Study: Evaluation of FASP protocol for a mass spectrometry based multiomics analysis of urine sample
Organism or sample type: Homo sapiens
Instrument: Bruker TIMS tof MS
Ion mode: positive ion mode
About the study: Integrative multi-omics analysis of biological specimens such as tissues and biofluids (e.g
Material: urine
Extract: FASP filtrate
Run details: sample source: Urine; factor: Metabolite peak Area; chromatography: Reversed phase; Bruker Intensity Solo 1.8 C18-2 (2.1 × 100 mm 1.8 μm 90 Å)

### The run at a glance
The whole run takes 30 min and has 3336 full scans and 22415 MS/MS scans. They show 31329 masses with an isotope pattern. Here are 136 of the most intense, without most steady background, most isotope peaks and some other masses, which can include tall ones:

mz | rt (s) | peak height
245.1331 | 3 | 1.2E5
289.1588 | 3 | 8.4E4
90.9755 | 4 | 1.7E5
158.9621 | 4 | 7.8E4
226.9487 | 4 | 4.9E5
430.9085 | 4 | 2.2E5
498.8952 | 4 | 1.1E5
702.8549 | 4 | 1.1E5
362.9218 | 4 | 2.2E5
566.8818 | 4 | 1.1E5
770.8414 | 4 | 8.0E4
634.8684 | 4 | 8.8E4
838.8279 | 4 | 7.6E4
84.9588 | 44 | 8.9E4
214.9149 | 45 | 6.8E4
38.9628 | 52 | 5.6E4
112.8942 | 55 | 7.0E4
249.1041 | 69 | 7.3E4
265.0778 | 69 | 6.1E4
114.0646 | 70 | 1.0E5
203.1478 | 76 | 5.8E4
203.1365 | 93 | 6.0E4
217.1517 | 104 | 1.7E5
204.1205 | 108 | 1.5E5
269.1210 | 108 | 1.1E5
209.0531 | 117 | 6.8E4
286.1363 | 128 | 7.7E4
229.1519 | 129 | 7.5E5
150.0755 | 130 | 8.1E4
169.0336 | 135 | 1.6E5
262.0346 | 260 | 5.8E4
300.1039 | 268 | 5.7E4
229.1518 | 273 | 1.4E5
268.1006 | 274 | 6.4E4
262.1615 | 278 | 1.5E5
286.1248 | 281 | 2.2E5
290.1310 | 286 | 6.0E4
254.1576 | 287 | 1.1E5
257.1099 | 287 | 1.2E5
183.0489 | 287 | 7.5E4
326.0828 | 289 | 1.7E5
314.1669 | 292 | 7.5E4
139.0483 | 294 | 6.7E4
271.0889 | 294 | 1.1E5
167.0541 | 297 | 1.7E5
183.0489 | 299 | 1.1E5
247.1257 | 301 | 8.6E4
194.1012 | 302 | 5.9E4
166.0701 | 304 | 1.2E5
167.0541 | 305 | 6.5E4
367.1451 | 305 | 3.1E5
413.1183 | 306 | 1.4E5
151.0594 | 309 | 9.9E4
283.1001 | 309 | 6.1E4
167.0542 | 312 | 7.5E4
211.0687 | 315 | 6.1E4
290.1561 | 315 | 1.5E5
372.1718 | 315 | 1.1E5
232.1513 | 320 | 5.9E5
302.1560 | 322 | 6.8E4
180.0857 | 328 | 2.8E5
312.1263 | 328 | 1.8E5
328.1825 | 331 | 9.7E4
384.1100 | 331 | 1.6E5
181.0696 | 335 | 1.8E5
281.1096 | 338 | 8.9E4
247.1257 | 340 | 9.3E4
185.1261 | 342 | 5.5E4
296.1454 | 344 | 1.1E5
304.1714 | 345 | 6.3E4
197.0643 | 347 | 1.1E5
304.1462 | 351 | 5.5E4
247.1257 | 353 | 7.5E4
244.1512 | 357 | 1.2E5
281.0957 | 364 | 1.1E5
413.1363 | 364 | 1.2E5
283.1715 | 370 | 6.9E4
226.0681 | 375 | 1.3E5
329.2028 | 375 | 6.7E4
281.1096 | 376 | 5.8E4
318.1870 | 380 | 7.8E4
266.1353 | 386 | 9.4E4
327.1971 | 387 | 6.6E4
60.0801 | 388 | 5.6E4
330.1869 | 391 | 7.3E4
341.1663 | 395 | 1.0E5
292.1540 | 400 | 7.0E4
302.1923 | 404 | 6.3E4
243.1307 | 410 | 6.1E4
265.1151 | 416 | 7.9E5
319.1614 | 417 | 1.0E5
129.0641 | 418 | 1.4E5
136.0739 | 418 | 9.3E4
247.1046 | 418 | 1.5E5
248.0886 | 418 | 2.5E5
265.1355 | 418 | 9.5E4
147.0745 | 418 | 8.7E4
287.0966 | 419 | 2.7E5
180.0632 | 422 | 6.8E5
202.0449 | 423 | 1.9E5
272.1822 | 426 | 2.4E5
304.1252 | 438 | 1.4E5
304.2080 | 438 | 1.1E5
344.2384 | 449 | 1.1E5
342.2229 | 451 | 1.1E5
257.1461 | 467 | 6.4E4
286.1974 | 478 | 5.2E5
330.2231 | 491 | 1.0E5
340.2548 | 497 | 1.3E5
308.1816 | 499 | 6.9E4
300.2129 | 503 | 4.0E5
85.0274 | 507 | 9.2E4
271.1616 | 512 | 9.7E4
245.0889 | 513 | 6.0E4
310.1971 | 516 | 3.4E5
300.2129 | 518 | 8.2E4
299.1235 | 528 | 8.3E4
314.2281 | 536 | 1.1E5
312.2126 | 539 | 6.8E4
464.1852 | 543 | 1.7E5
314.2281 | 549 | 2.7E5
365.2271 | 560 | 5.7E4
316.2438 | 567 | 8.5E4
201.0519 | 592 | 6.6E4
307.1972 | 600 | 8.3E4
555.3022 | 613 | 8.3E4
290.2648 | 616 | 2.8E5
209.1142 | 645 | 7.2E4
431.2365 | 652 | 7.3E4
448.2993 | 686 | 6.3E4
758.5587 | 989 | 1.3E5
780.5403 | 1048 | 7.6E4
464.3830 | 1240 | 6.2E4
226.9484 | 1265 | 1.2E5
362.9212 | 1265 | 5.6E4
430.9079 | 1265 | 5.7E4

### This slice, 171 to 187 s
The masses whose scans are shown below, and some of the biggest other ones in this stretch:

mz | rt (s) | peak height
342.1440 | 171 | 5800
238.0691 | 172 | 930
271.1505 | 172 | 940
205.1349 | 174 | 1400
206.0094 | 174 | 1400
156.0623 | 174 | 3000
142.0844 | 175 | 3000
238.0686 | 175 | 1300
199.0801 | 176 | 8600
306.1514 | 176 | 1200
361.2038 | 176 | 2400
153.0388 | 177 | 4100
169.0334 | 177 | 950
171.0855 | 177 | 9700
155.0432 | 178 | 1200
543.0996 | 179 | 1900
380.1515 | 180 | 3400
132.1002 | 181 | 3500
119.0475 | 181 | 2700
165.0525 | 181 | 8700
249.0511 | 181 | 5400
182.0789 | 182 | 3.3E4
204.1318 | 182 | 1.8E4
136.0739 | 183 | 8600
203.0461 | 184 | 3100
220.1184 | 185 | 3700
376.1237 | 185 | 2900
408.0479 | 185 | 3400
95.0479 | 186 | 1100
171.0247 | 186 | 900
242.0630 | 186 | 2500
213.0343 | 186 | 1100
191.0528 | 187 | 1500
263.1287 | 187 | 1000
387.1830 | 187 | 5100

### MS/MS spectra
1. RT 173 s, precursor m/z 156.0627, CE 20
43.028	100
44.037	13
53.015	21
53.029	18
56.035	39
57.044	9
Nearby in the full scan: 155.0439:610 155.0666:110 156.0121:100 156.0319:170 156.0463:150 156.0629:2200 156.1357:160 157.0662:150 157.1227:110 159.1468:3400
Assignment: Not annotated.

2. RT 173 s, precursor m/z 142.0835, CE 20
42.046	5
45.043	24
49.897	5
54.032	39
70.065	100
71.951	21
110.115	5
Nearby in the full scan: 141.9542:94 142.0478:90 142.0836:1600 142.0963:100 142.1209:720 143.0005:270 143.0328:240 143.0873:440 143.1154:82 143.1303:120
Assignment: Low-mass fragments fit 70.065 C4H8N+, 54.032 C3H4N+. Possible markers: 70.065 (proline immonium).

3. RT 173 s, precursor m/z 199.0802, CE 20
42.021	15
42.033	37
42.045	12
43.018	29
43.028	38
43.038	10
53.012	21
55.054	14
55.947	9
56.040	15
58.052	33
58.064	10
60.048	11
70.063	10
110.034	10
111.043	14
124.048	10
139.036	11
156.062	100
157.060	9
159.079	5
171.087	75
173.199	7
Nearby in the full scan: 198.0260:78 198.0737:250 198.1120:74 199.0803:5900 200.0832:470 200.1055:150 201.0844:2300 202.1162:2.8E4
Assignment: Precursor loses CO to 171.087, C2H5NO2 to 124.048. Ion C7H11N4O3+, likely [M+H]+ of C7H10N4O3; structure open. A better scan would help confirm this.

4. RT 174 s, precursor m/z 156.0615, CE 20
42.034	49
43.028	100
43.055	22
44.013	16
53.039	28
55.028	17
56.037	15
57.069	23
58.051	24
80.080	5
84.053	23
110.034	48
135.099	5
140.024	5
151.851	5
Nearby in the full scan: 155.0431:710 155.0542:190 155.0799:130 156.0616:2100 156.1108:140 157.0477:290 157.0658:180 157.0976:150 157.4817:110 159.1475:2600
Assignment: Comes out with scan 3, which has this ion among its fragments, so it may be a piece formed before the scan. Going by this scan only: Low-mass fragments fit 57.069 C4H9+, 53.039 C4H5+, 43.055 C3H7+, 42.034 C2H4N+.

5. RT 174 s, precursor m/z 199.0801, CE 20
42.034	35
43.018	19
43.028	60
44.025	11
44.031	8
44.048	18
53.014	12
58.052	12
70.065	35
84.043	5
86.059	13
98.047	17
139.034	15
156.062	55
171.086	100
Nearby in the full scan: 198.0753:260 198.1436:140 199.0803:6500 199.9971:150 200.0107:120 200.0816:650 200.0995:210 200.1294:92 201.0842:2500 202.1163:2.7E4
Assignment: Precursor loses CO to 171.086. Peaks explained: 171.086 C6H11N4O2+, 42.034 C2H4N+. Best ion formula, uncertain: C7H11N4O3+.
Possible structures for C7H10N4O3 [M+H]+ (probability):
  6-Amino-5-(N-methylformylamino)-1-methyluracil, CN(C=O)c1c(N)n(C)c(=O)[nH]c1=O: 8%
  6-Amino-5-formamido-1,3-dimethyluracil, Cn1c(N)c(NC=O)c(=O)n(C)c1=O: 3%
  CN(C=O)c1c(N)[nH]c(=O)n(C)c1=O: 3%
  not listed: 86%

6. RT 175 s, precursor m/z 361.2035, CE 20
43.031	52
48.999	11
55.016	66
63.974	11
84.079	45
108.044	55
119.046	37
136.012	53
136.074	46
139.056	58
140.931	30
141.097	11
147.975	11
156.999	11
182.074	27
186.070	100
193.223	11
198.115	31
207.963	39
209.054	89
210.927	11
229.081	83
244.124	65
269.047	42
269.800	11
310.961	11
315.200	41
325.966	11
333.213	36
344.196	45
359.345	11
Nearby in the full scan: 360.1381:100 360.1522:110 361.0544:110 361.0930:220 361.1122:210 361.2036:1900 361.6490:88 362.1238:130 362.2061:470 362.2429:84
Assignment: Precursor loses CH2O2 to 315.200. Low-mass fragments fit 84.079 C5H10N+, 55.016 C3H3O+. Possible markers: 84.079 (lysine or pipecolate immonium).

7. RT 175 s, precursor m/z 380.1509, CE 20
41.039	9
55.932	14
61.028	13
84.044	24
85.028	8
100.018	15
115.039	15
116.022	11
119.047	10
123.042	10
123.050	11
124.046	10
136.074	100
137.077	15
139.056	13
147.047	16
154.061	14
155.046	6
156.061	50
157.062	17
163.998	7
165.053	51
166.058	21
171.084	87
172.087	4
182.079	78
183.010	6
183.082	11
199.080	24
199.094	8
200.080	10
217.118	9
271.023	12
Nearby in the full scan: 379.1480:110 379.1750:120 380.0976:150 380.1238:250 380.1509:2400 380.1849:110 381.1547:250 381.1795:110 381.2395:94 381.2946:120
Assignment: Low-mass fragments fit 61.028 C2H5O2+, 41.039 C3H5+.

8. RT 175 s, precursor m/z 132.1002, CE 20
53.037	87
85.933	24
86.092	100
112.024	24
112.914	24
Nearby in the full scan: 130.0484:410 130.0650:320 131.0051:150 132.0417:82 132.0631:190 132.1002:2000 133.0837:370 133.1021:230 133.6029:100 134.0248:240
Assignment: Ion formula C6H14NO2+; adduct and structure open. A better scan would help confirm this.

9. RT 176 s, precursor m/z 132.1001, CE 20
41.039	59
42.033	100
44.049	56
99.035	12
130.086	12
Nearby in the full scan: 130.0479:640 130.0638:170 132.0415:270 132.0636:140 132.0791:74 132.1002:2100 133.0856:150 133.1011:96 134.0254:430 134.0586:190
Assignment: Assigned product ions: 44.049 C2H6N+, 42.033 C2H4N+, 41.039 C3H5+. Ion formula C6H14NO2+; adduct and structure open.
Possible structures for C6H13NO2 [M+H]+ (probability):
  4-(2-Hydroxyethyl)morpholine, OCCN1CCOCC1: 10%
  not listed: 90%

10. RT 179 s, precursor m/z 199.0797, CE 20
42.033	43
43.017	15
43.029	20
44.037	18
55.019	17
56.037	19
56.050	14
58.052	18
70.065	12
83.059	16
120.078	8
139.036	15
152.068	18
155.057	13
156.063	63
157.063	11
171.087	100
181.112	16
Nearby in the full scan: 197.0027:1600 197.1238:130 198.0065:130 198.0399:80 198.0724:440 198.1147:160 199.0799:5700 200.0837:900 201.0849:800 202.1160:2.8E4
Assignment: Assigned product ions: 171.087 C6H11N4O2+, 42.033 C2H4N+. Ion C7H11N4O3+, likely [M+H]+ of C7H10N4O3; structure open.
Possible structures for C7H10N4O3 [M+H]+ (probability):
  N-(2-amino-4,6-dimethoxypyrimidin-5-yl)formamide, COc1nc(N)nc(OC)c1NC=O: 7%
  6-Amino-5-formamido-1,3-dimethyluracil, Cn1c(N)c(NC=O)c(=O)n(C)c1=O: 4%
  not listed: 89%

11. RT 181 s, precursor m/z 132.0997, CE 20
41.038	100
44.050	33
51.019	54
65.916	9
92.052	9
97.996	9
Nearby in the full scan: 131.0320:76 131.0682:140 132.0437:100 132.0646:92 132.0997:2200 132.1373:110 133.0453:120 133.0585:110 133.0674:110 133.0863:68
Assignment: Precursor loses C3H9NO2 to 41.038. [M+H]+ of C6H13NO2; a weak lead is Leucine, CC(C)CC(N)C(=O)O or something close to it. A better scan would help confirm this.

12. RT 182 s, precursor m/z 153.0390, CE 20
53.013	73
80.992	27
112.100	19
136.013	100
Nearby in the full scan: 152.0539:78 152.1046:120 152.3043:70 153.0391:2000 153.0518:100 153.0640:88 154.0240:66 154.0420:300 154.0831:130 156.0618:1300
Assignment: Precursor loses NH3 to 136.013. Ion C5H5N4O2+, likely [M+H]+ of C5H4N4O2; structure open.
Possible structures for C5H4N4O2 [M+H]+ (probability):
  Oxypurinol, O=c1nc2[nH][nH]cc-2c(=O)[nH]1: 48%
  7-hydroxy-1H-purin-6-one, O=c1[nH]cnc2ncn(O)c12: 5%
  not listed: 47%

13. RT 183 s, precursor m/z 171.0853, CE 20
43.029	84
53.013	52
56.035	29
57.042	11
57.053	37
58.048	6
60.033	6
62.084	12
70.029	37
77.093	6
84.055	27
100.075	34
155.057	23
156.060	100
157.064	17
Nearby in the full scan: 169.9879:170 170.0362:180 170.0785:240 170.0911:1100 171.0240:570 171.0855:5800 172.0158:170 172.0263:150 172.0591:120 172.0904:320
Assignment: Elutes with scan 3, whose fragments include this mass, so it may be a piece broken off in the ion source. From this scan alone: Ion formula C6H11N4O2+; adduct and structure open. A better scan would help confirm this.

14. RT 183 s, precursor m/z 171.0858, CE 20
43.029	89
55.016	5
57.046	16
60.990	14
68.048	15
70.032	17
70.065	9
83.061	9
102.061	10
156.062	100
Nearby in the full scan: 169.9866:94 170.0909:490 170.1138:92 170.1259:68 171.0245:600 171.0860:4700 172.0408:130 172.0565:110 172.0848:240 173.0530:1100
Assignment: Appears at about the same time as scan 3, whose fragments include this mass, so it may be a piece broken off in the ion source. Going by this scan only: Peaks explained: 68.048 C4H6N+, 57.046 C2H5N2+. Ion formula C6H11N4O2+; adduct and structure open.

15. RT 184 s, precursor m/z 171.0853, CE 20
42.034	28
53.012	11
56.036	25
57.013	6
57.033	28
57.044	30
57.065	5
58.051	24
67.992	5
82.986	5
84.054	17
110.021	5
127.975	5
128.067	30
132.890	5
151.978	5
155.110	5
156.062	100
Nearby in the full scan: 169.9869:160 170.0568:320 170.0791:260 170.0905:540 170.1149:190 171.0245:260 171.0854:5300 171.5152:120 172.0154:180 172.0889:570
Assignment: Comes out with scan 3, whose fragments include this mass, so it may be a piece formed before the scan. Without that clue: Ion formula C6H11N4O2+; adduct and structure open. A better scan would help confirm this.

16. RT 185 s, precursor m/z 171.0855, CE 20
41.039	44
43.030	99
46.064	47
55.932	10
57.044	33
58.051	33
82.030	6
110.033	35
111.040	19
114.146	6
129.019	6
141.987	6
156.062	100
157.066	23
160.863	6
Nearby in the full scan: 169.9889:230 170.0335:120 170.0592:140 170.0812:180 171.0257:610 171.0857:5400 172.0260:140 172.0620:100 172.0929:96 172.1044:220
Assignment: Comes out with scan 3, which has this ion among its fragments, so it may be a piece formed before the scan. From this scan alone: Ion formula C6H11N4O2+; adduct and structure open. Class: Diazines. A better scan would help confirm this.

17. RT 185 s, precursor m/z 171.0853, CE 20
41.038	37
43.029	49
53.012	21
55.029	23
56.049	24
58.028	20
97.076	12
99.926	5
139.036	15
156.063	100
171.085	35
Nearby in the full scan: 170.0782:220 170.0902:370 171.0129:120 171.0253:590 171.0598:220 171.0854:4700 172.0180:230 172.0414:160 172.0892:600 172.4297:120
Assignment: This mass peaks at the same time as that of scan 3, whose fragments include this mass, so it may be a piece formed before the scan. From this scan alone: Ion formula C6H11N4O2+; adduct and structure open. A better scan would help confirm this.

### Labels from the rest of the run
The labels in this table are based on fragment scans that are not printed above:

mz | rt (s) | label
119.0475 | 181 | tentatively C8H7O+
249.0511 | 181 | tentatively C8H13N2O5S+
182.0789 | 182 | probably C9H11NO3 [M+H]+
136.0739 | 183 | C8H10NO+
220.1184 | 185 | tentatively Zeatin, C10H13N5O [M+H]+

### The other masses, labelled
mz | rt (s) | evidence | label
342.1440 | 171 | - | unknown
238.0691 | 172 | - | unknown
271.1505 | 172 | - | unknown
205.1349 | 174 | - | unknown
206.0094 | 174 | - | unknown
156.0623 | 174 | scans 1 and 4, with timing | probably an in-source fragment of the molecule that gives 199.0801 (C7H10N4O3)
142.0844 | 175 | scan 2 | unknown
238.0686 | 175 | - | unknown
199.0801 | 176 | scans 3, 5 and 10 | probably C7H10N4O3 [M+H]+
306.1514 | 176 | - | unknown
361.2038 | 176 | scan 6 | unknown
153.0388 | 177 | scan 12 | probably C5H4N4O2 [M+H]+
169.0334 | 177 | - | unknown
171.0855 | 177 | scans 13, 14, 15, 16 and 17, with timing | C6H11N4O2+, probably an in-source fragment of the molecule that gives 199.0801 (C7H10N4O3)
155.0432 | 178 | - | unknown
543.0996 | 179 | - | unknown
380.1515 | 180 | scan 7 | unknown
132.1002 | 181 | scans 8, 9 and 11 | tentatively Leucine or an isomer, C6H13NO2 [M+H]+
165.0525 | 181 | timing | probably [M+H-NH3]+ of the molecule that gives 182.0789 (C9H11NO3)
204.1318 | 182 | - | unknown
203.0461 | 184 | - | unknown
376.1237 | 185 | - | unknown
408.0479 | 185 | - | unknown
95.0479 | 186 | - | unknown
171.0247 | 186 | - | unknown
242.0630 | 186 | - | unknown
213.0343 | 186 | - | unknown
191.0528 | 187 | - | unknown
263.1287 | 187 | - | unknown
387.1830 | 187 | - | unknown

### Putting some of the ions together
- At 176 s, 3 masses probably come from one molecule, C7H10N4O3: 199.0801 [M+H]+, 156.0623 fragment and 171.0855 fragment.
- At 182 s, 2 masses probably come from one molecule, C9H11NO3: 182.0789 [M+H]+ and 165.0525 [M+H-NH3]+.